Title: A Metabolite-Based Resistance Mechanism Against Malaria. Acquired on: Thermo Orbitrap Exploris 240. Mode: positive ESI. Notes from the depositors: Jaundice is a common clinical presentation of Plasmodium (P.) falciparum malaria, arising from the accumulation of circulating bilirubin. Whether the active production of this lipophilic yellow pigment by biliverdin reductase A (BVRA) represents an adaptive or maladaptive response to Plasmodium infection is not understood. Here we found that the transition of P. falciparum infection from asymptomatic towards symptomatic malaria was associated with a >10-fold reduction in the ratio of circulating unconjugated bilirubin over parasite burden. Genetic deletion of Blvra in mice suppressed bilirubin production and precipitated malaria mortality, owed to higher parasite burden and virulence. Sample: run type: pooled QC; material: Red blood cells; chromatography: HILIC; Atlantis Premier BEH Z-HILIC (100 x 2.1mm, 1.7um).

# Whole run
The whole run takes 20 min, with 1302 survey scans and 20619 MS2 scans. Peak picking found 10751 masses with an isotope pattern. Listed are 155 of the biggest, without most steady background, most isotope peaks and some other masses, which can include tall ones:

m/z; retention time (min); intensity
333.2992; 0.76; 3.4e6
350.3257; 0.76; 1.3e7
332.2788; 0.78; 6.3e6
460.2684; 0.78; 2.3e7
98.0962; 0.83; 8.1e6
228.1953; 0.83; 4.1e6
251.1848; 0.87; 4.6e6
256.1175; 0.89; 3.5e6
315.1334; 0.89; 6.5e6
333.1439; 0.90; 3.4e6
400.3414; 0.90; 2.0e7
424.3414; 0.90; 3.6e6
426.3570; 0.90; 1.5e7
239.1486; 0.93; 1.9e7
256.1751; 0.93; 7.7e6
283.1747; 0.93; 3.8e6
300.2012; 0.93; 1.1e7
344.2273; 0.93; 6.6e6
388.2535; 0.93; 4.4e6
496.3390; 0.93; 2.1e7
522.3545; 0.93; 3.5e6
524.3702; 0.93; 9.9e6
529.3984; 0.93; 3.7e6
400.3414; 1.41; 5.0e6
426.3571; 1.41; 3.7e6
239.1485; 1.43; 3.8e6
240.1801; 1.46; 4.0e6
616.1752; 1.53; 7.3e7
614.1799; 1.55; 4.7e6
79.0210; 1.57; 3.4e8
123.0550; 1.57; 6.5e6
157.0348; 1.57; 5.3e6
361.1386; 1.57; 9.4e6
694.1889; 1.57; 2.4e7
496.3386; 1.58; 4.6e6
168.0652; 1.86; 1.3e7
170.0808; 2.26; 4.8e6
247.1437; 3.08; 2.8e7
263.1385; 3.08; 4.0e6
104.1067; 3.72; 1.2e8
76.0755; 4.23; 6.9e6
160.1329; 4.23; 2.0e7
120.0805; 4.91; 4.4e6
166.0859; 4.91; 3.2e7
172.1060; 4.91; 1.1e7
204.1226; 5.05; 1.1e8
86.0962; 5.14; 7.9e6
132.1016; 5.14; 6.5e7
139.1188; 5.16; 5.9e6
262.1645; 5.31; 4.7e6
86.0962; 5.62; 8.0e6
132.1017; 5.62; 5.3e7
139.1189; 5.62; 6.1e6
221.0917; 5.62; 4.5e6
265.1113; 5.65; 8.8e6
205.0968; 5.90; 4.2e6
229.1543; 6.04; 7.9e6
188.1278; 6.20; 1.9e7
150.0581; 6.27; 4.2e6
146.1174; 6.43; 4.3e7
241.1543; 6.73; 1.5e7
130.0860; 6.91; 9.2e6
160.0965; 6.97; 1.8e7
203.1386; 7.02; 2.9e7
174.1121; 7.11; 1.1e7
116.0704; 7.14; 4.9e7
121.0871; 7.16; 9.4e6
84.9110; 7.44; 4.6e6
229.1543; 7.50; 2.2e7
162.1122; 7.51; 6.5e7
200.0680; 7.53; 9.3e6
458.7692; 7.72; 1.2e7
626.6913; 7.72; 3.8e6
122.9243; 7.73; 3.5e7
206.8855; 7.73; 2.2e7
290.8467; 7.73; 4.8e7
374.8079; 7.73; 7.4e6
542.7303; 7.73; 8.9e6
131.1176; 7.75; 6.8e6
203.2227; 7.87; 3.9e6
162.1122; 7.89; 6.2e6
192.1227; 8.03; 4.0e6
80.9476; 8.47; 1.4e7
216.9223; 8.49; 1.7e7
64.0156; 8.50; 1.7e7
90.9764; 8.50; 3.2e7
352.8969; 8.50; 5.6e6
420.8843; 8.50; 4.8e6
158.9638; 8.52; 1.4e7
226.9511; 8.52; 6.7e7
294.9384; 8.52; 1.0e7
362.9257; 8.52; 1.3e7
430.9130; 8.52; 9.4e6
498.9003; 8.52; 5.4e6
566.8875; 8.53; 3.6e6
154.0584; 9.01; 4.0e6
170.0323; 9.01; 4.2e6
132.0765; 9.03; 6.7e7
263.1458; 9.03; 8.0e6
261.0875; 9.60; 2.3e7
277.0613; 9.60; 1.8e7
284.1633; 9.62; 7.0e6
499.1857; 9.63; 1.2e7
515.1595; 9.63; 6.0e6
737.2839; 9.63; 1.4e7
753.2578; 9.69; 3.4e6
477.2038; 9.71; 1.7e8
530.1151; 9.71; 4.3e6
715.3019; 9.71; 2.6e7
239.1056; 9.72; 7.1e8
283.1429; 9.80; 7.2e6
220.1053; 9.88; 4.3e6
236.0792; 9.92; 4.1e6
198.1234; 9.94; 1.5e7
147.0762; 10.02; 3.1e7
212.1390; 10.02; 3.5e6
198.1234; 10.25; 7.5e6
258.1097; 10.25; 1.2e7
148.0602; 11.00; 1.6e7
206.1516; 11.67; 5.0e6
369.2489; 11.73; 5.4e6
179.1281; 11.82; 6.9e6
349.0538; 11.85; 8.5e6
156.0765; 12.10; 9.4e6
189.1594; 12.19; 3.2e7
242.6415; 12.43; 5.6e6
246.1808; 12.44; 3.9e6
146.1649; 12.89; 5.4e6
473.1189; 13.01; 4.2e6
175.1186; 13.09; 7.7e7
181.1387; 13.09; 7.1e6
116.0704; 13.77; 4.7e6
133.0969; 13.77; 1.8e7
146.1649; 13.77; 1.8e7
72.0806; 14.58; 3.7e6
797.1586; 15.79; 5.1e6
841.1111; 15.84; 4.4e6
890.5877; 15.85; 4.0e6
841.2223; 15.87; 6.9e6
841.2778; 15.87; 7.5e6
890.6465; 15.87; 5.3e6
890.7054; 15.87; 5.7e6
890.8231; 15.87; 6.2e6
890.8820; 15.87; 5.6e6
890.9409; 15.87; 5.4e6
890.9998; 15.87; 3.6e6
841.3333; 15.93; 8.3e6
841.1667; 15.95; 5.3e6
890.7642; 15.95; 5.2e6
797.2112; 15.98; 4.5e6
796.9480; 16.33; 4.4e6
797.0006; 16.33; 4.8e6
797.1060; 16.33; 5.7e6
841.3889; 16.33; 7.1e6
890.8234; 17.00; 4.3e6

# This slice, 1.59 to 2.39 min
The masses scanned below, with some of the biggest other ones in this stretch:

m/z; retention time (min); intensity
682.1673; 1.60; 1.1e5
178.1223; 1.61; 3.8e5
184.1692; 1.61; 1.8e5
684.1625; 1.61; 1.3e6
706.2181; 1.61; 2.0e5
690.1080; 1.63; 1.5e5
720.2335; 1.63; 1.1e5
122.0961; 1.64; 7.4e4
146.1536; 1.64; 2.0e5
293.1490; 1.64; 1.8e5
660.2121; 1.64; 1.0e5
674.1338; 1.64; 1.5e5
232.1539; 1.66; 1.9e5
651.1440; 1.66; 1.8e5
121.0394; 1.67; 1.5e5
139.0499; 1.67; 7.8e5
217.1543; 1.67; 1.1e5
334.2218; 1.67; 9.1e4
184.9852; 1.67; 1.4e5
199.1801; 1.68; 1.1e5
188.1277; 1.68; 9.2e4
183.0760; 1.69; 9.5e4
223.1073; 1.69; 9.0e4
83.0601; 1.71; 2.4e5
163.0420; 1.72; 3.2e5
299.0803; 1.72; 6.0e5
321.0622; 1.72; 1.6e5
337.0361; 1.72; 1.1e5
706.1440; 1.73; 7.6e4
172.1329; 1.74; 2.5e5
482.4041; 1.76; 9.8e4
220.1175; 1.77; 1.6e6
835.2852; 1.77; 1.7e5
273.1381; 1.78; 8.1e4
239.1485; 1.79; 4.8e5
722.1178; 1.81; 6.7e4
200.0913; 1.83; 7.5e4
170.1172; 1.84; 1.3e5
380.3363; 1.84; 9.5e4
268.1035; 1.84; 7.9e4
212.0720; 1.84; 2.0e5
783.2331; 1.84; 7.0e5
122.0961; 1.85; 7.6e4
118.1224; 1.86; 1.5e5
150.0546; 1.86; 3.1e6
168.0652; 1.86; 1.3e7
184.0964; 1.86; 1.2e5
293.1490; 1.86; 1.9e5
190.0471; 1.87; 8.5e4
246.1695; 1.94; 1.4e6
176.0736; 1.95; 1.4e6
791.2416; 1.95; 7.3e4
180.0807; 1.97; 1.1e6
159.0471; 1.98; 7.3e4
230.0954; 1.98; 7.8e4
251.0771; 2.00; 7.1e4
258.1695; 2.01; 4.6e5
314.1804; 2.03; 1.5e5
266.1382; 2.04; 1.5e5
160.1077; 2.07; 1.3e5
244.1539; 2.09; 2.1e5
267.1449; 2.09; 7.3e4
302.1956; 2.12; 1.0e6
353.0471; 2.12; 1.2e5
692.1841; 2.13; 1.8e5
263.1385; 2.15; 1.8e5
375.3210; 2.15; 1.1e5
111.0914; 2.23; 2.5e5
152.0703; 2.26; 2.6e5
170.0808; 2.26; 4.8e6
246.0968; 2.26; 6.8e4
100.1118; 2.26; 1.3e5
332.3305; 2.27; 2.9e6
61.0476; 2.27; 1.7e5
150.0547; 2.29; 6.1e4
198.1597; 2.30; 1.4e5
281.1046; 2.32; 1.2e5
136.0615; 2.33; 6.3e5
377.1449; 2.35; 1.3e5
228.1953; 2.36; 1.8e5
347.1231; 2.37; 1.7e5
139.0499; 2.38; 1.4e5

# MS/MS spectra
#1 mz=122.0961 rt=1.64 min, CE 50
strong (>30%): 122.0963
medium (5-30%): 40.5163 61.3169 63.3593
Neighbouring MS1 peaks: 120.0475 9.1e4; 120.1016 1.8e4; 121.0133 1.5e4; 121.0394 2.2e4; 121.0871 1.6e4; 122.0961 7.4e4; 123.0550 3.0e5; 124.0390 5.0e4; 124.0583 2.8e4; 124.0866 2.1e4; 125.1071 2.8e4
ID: Composition C8H12N+; not identified further. This scan alone may not settle the call.

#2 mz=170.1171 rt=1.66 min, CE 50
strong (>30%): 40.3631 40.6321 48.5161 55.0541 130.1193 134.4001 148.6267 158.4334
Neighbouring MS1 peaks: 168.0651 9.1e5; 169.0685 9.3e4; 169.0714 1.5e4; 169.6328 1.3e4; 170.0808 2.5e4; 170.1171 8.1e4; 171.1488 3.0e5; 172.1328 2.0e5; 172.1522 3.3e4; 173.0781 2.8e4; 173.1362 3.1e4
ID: Composition C9H16NO2+; not identified further. This scan alone may not settle the call. Much of the strong signal is not assigned to this ion.

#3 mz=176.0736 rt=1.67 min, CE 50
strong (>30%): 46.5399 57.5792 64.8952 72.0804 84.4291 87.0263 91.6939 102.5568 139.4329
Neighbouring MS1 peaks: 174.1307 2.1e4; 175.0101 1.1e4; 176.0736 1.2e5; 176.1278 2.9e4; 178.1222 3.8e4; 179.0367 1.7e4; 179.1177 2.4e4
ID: Likely formula C7H13NO2S ([M+H]+, ion C7H14NO2S+). Much of the strong signal is not assigned to this ion.

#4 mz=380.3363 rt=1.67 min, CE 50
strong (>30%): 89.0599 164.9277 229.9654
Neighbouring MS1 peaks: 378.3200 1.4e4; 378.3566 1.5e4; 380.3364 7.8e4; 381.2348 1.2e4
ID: Tentatively 3,6,9,12-Tetraoxatetracosan-1-ol, CCCCCCCCCCCCOCCOCCOCCOCCO or a related isomer (C20H42O5, [M+NH4]+). Much of the strong signal is not assigned to this ion.

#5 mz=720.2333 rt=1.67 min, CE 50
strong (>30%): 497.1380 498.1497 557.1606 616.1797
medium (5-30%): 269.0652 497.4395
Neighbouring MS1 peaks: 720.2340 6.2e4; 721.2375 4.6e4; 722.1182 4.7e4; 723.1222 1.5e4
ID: Ranked ion formulas (unconfirmed): C38H39N3NaO8S+, score 0.20. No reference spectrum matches.

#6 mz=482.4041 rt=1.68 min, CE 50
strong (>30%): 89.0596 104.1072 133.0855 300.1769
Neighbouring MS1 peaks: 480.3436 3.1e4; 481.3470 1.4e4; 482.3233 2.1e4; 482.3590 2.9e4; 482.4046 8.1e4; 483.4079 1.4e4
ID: Ion formula probably C25H56NO7+. This scan alone may not settle the call.

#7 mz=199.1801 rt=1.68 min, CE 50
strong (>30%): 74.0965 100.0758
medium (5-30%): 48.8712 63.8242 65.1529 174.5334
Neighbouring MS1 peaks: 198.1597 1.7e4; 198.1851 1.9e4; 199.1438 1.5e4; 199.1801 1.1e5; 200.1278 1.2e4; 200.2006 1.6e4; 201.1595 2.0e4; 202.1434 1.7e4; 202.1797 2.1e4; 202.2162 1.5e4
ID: Likely formula C11H22N2O ([M+H]+, ion C11H23N2O+). Likely class: Organic carbonic acids and derivatives.
Candidates for C11H22N2O [M+H]+, with the chance of each:
3-cyclohexyl-1,1-diethylurea, CCN(CC)C(=O)NC1CCCCC1: 22%
something else: 78%
Peak formulas, by exact mass:
100.0758 C5H10NO+ (loss of C6H13N)
74.0965 C4H12N+ (loss of C7H11NO)

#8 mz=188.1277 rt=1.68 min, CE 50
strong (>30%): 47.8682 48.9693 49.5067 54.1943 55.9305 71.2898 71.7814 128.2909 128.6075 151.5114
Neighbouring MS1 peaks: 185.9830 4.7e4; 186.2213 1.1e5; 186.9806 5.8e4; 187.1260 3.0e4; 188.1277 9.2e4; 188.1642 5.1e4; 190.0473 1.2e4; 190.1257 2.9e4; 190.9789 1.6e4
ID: Composition C9H18NO3+; not identified further. This scan alone may not settle the call. Much of the strong signal is not assigned to this ion.

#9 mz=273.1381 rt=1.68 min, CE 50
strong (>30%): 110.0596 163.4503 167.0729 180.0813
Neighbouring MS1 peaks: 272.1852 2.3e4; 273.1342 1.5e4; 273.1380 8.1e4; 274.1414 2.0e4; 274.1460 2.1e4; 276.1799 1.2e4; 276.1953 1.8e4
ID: Ion formula probably C19H17N2+.
Candidates for C19H16N2 [M+H]+, with the chance of each:
N,N'-diphenylbenzenecarboximidamide, c1ccc(N=C(Nc2ccccc2)c2ccccc2)cc1: 28%
something else: 72%
Peak formulas, by exact mass:
180.0813 C13H10N+ (loss of C6H7N)
167.0729 C12H9N+•

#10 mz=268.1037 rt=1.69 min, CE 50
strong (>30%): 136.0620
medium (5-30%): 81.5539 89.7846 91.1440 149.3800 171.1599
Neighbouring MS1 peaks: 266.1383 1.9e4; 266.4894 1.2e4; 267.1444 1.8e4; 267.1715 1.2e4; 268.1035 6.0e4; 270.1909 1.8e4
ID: Composition C10H14N5O4+; not identified further. This scan alone may not settle the call.
Candidates for C10H13N5O4 [M+H]+, with the chance of each:
2-(hydroxymethyl)-5-(2-imino-1H-purin-9-yl)oxolane-3,4-diol, N=c1nc2c(c[nH]1)ncn2C1OC(CO)C(O)C1O: 14%
Adenosine, Nc1ncnc2c1ncn2C1OC(CO)C(O)C1O: 5%
2-(6-aminopurin-9-yl)oxane-3,4,5-triol, Nc1ncnc2c1ncn2C1OCC(O)C(O)C1O: 4%
something else: 77%
Peak formulas, by exact mass:
136.0620 C5H6N5+ (loss of C5H8O4)

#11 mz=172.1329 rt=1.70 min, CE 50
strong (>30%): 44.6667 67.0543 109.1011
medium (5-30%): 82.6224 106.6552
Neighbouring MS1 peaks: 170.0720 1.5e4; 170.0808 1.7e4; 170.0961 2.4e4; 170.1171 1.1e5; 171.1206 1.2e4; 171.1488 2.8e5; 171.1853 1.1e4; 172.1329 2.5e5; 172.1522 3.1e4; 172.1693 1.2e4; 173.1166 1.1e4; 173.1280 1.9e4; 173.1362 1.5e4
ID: Composition C9H18NO2+; not identified further.
Peak formulas, by exact mass:
109.1011 C8H13+ (loss of CH5NO2)
67.0543 C5H7+ (loss of C4H11NO2)

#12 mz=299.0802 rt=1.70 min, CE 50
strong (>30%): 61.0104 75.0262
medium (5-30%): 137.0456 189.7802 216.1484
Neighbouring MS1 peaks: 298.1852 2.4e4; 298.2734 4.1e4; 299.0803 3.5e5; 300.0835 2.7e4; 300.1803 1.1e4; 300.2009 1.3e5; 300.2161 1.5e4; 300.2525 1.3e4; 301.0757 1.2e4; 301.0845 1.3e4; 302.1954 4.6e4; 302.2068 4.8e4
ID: [M+H]+ of C11H14N4O4S; best candidate, uncertain: 5'-Methylthioinosine, CSCC1OC(n2cnc3c(=O)[nH]cnc32)C(O)C1O.
Candidates for C11H14N4O4S [M+H]+, with the chance of each:
5'-Methylthioinosine, CSCC1OC(n2cnc3c(=O)[nH]cnc32)C(O)C1O: 52%
CSCC1OC(N2C=NC3C(=O)N=CN=C32)C(O)C1O: 5%
something else: 43%
Peak formulas, by exact mass:
137.0456 C5H5N4O+ (loss of C6H10O3S)
75.0262 C3H7S+
61.0104 C2H5S+

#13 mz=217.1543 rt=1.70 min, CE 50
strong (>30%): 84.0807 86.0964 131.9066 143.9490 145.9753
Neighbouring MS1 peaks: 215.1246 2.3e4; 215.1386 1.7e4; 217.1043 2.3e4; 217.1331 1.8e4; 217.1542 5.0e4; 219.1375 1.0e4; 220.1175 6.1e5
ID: Composition C10H21N2O3+; not identified further. This scan alone may not settle the call. Much of the strong signal is not assigned to this ion.

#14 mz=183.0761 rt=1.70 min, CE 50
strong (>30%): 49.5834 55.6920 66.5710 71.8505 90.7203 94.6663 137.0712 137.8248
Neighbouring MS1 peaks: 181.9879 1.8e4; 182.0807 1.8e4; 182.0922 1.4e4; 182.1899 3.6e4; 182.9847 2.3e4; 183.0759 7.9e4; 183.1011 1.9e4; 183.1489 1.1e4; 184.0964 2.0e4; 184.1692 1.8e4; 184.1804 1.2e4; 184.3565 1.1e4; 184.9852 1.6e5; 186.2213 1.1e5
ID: Composition C8H11N2O3+; not identified further. This scan alone may not settle the call. Much of the strong signal is not assigned to this ion.

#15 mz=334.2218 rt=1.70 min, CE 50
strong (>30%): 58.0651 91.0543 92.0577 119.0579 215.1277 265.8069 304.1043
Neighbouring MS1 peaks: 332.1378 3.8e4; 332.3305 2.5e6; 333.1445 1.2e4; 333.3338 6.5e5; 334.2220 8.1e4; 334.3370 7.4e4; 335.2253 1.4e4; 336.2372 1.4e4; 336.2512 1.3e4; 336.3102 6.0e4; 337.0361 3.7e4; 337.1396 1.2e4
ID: Ion formula probably C16H32NO6+. Another ion of the same compound would help confirm this.
Peak formulas, by exact mass:
215.1277 C11H19O4+ (loss of C5H13NO2)
91.0543 C7H7+
58.0651 C3H8N+

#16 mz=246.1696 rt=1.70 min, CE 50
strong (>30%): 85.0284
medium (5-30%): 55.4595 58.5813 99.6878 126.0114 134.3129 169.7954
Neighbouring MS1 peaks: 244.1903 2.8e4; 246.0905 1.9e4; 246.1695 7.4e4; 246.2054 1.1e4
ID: Composition C12H24NO4+; not identified further.

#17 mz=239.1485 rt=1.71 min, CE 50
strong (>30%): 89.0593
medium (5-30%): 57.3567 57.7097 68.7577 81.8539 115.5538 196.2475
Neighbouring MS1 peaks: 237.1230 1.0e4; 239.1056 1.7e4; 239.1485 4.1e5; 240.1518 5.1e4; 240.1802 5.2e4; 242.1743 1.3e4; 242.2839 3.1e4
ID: Composition C10H23O6+; not identified further. This scan alone may not settle the call.
Candidates for C10H22O6 [M+H]+, with the chance of each:
pentaethylene glycol, OCCOCCOCCOCCOCCO: 40%
something else: 60%
Peak formulas, by exact mass:
89.0593 C4H9O2+ (loss of C6H14O4)

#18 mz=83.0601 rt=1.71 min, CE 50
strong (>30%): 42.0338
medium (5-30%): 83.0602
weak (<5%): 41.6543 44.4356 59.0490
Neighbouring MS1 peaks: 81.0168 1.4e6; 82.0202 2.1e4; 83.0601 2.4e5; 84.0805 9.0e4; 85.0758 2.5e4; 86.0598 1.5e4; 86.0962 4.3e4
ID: Composition C4H7N2+; not identified further.
Peak formulas, by exact mass:
83.0602 C4H7N2+ precursor
42.0338 C2H4N+ (loss of C2H3N)

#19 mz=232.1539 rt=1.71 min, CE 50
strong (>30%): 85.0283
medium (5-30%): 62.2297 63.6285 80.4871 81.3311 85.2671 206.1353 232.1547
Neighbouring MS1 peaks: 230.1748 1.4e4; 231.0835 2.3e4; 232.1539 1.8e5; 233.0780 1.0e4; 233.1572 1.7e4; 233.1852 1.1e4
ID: Composition C11H22NO4+; not identified further. This scan alone may not settle the call.
Peak formulas, by exact mass:
232.1547 C11H22NO4+ precursor
85.0283 C4H5O2+ (loss of C7H17NO2)

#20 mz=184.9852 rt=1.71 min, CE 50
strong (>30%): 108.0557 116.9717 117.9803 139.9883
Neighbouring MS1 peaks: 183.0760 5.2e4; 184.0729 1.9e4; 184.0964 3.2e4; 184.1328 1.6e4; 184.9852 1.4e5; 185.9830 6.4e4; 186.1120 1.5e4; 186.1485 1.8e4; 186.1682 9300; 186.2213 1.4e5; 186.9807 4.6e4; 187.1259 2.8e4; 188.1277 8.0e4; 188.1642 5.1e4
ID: Likely inorganic or metal-containing ion. This scan alone may not settle the call.

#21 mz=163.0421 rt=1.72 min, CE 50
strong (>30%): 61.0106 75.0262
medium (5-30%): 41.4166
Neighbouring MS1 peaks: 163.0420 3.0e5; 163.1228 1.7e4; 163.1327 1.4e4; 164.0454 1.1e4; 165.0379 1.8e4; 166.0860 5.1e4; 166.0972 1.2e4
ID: Likely formula C6H10O3S ([M+H]+, ion C6H11O3S+).
Peak formulas, by exact mass:
75.0262 C3H7S+ (loss of C3H4O3)
61.0106 C2H5S+ (loss of C4H6O3)

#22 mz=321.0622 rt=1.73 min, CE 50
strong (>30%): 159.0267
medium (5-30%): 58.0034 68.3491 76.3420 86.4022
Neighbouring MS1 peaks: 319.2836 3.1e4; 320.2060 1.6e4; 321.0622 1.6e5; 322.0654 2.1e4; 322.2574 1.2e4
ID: Comes out with scan 12, and together they fit one molecule, C11H14N4O4S, as [M+H]+ there and [M+Na]+ here. Likely 5'-Methylthioinosine, CSCC1OC(n2cnc3c(=O)[nH]cnc32)C(O)C1O or a close isomer (C11H14N4O4S, [M+Na]+). Another ion of the same compound would help confirm this.

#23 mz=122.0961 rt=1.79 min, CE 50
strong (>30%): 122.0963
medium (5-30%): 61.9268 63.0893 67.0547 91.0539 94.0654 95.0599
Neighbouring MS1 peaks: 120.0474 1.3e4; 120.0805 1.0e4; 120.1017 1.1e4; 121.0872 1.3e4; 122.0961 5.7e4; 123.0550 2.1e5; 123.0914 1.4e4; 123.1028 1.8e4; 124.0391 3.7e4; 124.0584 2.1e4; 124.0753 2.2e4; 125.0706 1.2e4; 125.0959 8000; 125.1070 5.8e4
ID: Likely formula C8H11N ([M+H]+, ion C8H12N+).
Candidates for C8H11N [M+H]+, with the chance of each:
N-ethylaniline, CCNc1ccccc1: 43%
4-ethylaniline, CCc1ccc(N)cc1: 7%
8-azatetracyclo[4.3.0.02,5.07,9]nonane, C1CC2C1C1C3NC3C21: 3%
something else: 47%
Peak formulas, by exact mass:
122.0963 C8H12N+ precursor
94.0654 C6H8N+ (loss of C2H4)
91.0539 C7H7+ (loss of CH5N)
67.0547 C5H7+ (loss of C3H5N)

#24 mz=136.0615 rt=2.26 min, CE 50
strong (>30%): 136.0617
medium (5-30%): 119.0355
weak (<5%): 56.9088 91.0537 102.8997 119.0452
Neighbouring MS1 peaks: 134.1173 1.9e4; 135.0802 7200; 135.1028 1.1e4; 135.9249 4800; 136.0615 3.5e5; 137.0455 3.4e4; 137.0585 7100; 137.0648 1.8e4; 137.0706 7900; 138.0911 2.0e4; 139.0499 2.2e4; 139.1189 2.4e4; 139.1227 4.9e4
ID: Composition C5H6N5+; not identified further.
Peak formulas, by exact mass:
136.0617 C5H6N5+ precursor
119.0355 C5H3N4+ (loss of NH3)

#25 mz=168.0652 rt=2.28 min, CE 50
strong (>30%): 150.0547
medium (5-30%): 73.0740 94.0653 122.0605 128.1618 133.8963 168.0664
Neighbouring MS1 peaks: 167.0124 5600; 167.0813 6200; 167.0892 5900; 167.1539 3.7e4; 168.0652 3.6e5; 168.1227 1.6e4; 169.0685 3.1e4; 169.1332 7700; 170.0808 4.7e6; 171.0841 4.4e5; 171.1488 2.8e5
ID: Likely formula C8H9NO3 ([M+H]+, ion C8H10NO3+). Likely class: Pyridines and derivatives.
Candidates for C8H9NO3 [M+H]+, with the chance of each:
Pyridoxal, Cc1ncc(CO)c(C=O)c1O: 15%
something else: 85%
Peak formulas, by exact mass:
168.0664 C8H10NO3+ precursor
150.0547 C8H8NO2+ (loss of H2O)
122.0605 C7H8NO+ (loss of CH2O2)
94.0653 C6H8N+ (loss of C2H2O3)

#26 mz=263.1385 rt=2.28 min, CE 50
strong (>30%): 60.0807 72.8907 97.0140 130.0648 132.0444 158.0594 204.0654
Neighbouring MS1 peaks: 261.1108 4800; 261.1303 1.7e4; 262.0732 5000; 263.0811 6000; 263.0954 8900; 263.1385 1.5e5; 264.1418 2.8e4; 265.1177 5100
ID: Composition C14H19N2O3+; not identified further.
Peak formulas, by exact mass:
204.0654 C11H10NO3+ (loss of C3H9N)
158.0594 C10H8NO+ (loss of C4H11NO2)
132.0444 C8H6NO+ (loss of C6H13NO2)
130.0648 C9H8N+ (loss of C5H11NO3)
60.0807 C3H10N+

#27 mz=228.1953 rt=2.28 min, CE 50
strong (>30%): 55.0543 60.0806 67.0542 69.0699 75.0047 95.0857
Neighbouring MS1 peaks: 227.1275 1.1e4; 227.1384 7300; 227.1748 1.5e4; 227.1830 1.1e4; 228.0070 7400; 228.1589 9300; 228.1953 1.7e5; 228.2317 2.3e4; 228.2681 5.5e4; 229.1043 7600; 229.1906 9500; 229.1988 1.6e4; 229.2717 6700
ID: Composition C13H26NO2+; not identified further.
Peak formulas, by exact mass:
95.0857 C7H11+ (loss of C6H15NO2)
69.0699 C5H9+ (loss of C8H17NO2)
67.0542 C5H7+ (loss of C8H19NO2)
60.0806 C3H10N+ (loss of C10H16O2)
55.0543 C4H7+ (loss of C9H19NO2)

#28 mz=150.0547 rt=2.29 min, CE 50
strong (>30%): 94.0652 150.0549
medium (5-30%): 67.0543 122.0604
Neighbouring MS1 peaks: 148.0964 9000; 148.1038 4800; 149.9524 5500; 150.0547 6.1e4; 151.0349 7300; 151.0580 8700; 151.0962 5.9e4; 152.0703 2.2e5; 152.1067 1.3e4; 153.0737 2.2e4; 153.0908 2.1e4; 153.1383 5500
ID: Composition C8H8NO2+; not identified further.
Peak formulas, by exact mass:
150.0549 C8H8NO2+ precursor
122.0604 C7H8NO+ (loss of CO)
94.0652 C6H8N+ (loss of C2O2)
67.0543 C5H7+ (loss of C3HNO2)

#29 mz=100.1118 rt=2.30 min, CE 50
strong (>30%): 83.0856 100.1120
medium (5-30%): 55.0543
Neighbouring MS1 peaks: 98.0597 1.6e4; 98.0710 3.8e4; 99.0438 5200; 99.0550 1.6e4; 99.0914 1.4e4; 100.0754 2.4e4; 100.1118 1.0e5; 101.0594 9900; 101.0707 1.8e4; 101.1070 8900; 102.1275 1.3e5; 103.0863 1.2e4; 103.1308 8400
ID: Composition C6H14N+; not identified further.
Peak formulas, by exact mass:
100.1120 C6H14N+ precursor
83.0856 C6H11+ (loss of NH3)
55.0543 C4H7+ (loss of C2H7N)

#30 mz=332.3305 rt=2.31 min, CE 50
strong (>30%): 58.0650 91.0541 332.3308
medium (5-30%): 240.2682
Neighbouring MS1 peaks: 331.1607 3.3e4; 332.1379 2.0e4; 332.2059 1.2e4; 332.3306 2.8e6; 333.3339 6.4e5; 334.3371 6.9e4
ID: Composition C23H42N+; not identified further. Likely class: Benzene and substituted derivatives.
Peak formulas, by exact mass:
332.3308 C23H42N+ precursor
240.2682 C16H34N+ (loss of C7H8)
91.0541 C7H7+
58.0650 C3H8N+

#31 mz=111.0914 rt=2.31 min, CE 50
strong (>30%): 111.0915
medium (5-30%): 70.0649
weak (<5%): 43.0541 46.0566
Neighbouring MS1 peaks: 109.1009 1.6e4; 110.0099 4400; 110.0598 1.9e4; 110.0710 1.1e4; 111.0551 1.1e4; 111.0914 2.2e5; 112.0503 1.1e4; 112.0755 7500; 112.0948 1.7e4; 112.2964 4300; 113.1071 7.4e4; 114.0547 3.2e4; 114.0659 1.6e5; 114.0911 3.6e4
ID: Composition C6H11N2+; not identified further.
Peak formulas, by exact mass:
111.0915 C6H11N2+ precursor
70.0649 C4H8N+ (loss of C2H3N)
43.0541 C3H7+ (loss of C3H4N2)

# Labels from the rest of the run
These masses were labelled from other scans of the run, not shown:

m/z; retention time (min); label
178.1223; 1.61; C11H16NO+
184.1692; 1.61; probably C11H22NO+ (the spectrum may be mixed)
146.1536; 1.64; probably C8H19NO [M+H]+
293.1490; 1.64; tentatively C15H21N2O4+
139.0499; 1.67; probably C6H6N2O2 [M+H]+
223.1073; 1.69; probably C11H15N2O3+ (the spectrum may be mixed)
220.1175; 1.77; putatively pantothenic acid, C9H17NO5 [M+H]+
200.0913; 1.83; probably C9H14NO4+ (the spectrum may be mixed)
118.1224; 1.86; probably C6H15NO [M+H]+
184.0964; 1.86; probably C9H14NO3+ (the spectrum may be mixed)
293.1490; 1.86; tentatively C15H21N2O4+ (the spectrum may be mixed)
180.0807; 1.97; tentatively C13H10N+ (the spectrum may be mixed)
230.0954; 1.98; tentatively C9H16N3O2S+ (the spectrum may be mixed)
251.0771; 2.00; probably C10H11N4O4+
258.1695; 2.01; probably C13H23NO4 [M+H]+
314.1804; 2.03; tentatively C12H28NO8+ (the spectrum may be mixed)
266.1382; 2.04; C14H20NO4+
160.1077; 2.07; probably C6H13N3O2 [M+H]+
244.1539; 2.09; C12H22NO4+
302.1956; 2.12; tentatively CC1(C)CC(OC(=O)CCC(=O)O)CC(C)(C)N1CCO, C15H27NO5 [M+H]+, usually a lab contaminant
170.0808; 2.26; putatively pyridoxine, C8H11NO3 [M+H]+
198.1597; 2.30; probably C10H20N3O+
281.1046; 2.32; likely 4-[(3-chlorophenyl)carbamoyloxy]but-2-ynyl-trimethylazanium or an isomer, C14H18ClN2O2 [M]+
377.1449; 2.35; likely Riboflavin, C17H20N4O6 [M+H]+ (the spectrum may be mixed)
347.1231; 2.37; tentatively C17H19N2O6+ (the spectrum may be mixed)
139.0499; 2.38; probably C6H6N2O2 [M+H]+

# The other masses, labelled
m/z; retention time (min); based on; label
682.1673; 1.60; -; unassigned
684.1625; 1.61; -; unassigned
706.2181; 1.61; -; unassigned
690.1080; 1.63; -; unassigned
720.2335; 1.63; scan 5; unassigned
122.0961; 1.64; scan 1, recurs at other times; probably C8H12N+ (perhaps background, or a peak's tail)
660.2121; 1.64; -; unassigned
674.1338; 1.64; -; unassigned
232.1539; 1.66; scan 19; probably C11H22NO4+
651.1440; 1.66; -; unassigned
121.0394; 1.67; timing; probably [M+H-H2O]+ of the molecule that gives 139.0499 (C6H6N2O2)
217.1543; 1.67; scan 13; probably C10H21N2O3+ (the spectrum may be mixed)
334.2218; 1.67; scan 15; tentatively C16H32NO6+
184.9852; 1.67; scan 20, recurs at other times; probably an inorganic or metal-containing ion (perhaps background, or a peak's tail)
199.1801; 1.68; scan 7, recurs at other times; probably C11H22N2O [M+H]+ (perhaps background, or a peak's tail)
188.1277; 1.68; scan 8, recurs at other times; probably C9H18NO3+ (the spectrum may be mixed) (perhaps background, or a peak's tail)
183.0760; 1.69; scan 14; probably C8H11N2O3+ (the spectrum may be mixed)
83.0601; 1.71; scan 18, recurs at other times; C4H7N2+ (perhaps background, or a peak's tail)
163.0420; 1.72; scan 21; probably C6H10O3S [M+H]+
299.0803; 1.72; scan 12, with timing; probably [M+H]+ of the molecule that gives 321.0622 (likely 5'-Methylthioinosine or an isomer)
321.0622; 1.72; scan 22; likely 5'-Methylthioinosine or an isomer, C11H14N4O4S [M+Na]+
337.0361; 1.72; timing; probably [M+K]+ of the molecule that gives 321.0622 (likely 5'-Methylthioinosine or an isomer)
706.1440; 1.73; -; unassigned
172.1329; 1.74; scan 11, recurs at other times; C9H18NO2+ (perhaps background, or a peak's tail)
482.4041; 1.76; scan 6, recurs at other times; tentatively C25H56NO7+ (perhaps background, or a peak's tail)
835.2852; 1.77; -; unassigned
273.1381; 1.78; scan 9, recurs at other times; tentatively C19H17N2+ (perhaps background, or a peak's tail)
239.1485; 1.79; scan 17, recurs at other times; probably C10H23O6+ (perhaps background, or a peak's tail)
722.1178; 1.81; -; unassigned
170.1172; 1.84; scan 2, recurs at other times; probably C9H16NO2+ (the spectrum may be mixed) (perhaps background, or a peak's tail)
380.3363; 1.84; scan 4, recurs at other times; tentatively 3,6,9,12-Tetraoxatetracosan-1-ol or an isomer, C20H42O5 [M+NH4]+ (the spectrum may be mixed), usually a lab contaminant (perhaps background, or a peak's tail)
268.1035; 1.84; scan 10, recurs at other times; probably C10H14N5O4+ (perhaps background, or a peak's tail)
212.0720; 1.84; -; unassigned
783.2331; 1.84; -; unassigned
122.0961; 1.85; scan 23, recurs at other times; probably C8H11N [M+H]+ (perhaps background, or a peak's tail)
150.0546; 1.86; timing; probably [M+H-H2O]+ of the molecule that gives 168.0652 (C8H9NO3)
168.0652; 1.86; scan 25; probably C8H9NO3 [M+H]+
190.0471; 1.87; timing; probably [M+Na]+ of the molecule that gives 168.0652 (C8H9NO3)
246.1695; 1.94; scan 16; probably C12H24NO4+
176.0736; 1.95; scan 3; probably C7H13NO2S [M+H]+ (the spectrum may be mixed)
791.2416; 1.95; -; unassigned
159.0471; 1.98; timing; probably [M+H-NH3]+ of the molecule that gives 176.0736 (C7H13NO2S)
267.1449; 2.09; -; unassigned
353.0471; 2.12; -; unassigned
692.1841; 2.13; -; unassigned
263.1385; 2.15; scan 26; C14H19N2O3+
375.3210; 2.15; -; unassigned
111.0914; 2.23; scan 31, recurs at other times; C6H11N2+ (perhaps background, or a peak's tail)
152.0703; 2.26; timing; probably [M+H-H2O]+ of the molecule that gives 170.0808 (putatively pyridoxine)
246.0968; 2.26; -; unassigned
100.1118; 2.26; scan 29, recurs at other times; C6H14N+ (perhaps background, or a peak's tail)
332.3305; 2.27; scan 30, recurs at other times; C23H42N+ (perhaps background, or a peak's tail)
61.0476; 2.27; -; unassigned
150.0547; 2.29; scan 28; C8H8NO2+
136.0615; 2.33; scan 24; C5H6N5+
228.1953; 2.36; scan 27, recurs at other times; C13H26NO2+ (perhaps background, or a peak's tail)

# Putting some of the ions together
- At 1.67 min, 2 masses probably come from one molecule, C6H6N2O2: 139.0499 [M+H]+ and 121.0394 [M+H-H2O]+.
- At 1.72 min, 3 masses probably come from one molecule, likely 5'-Methylthioinosine or an isomer (C11H14N4O4S): 321.0622 [M+Na]+, 299.0803 [M+H]+ and 337.0361 [M+K]+.
- At 1.86 min, 3 masses probably come from one molecule, C8H9NO3: 168.0652 [M+H]+, 190.0471 [M+Na]+ and 150.0546 [M+H-H2O]+.
- At 1.95 min, 2 masses probably come from one molecule, C7H13NO2S: 176.0736 [M+H]+ and 159.0471 [M+H-NH3]+.
- At 2.26 min, 2 masses probably come from one molecule, putatively pyridoxine (C8H11NO3): 170.0808 [M+H]+ and 152.0703 [M+H-H2O]+.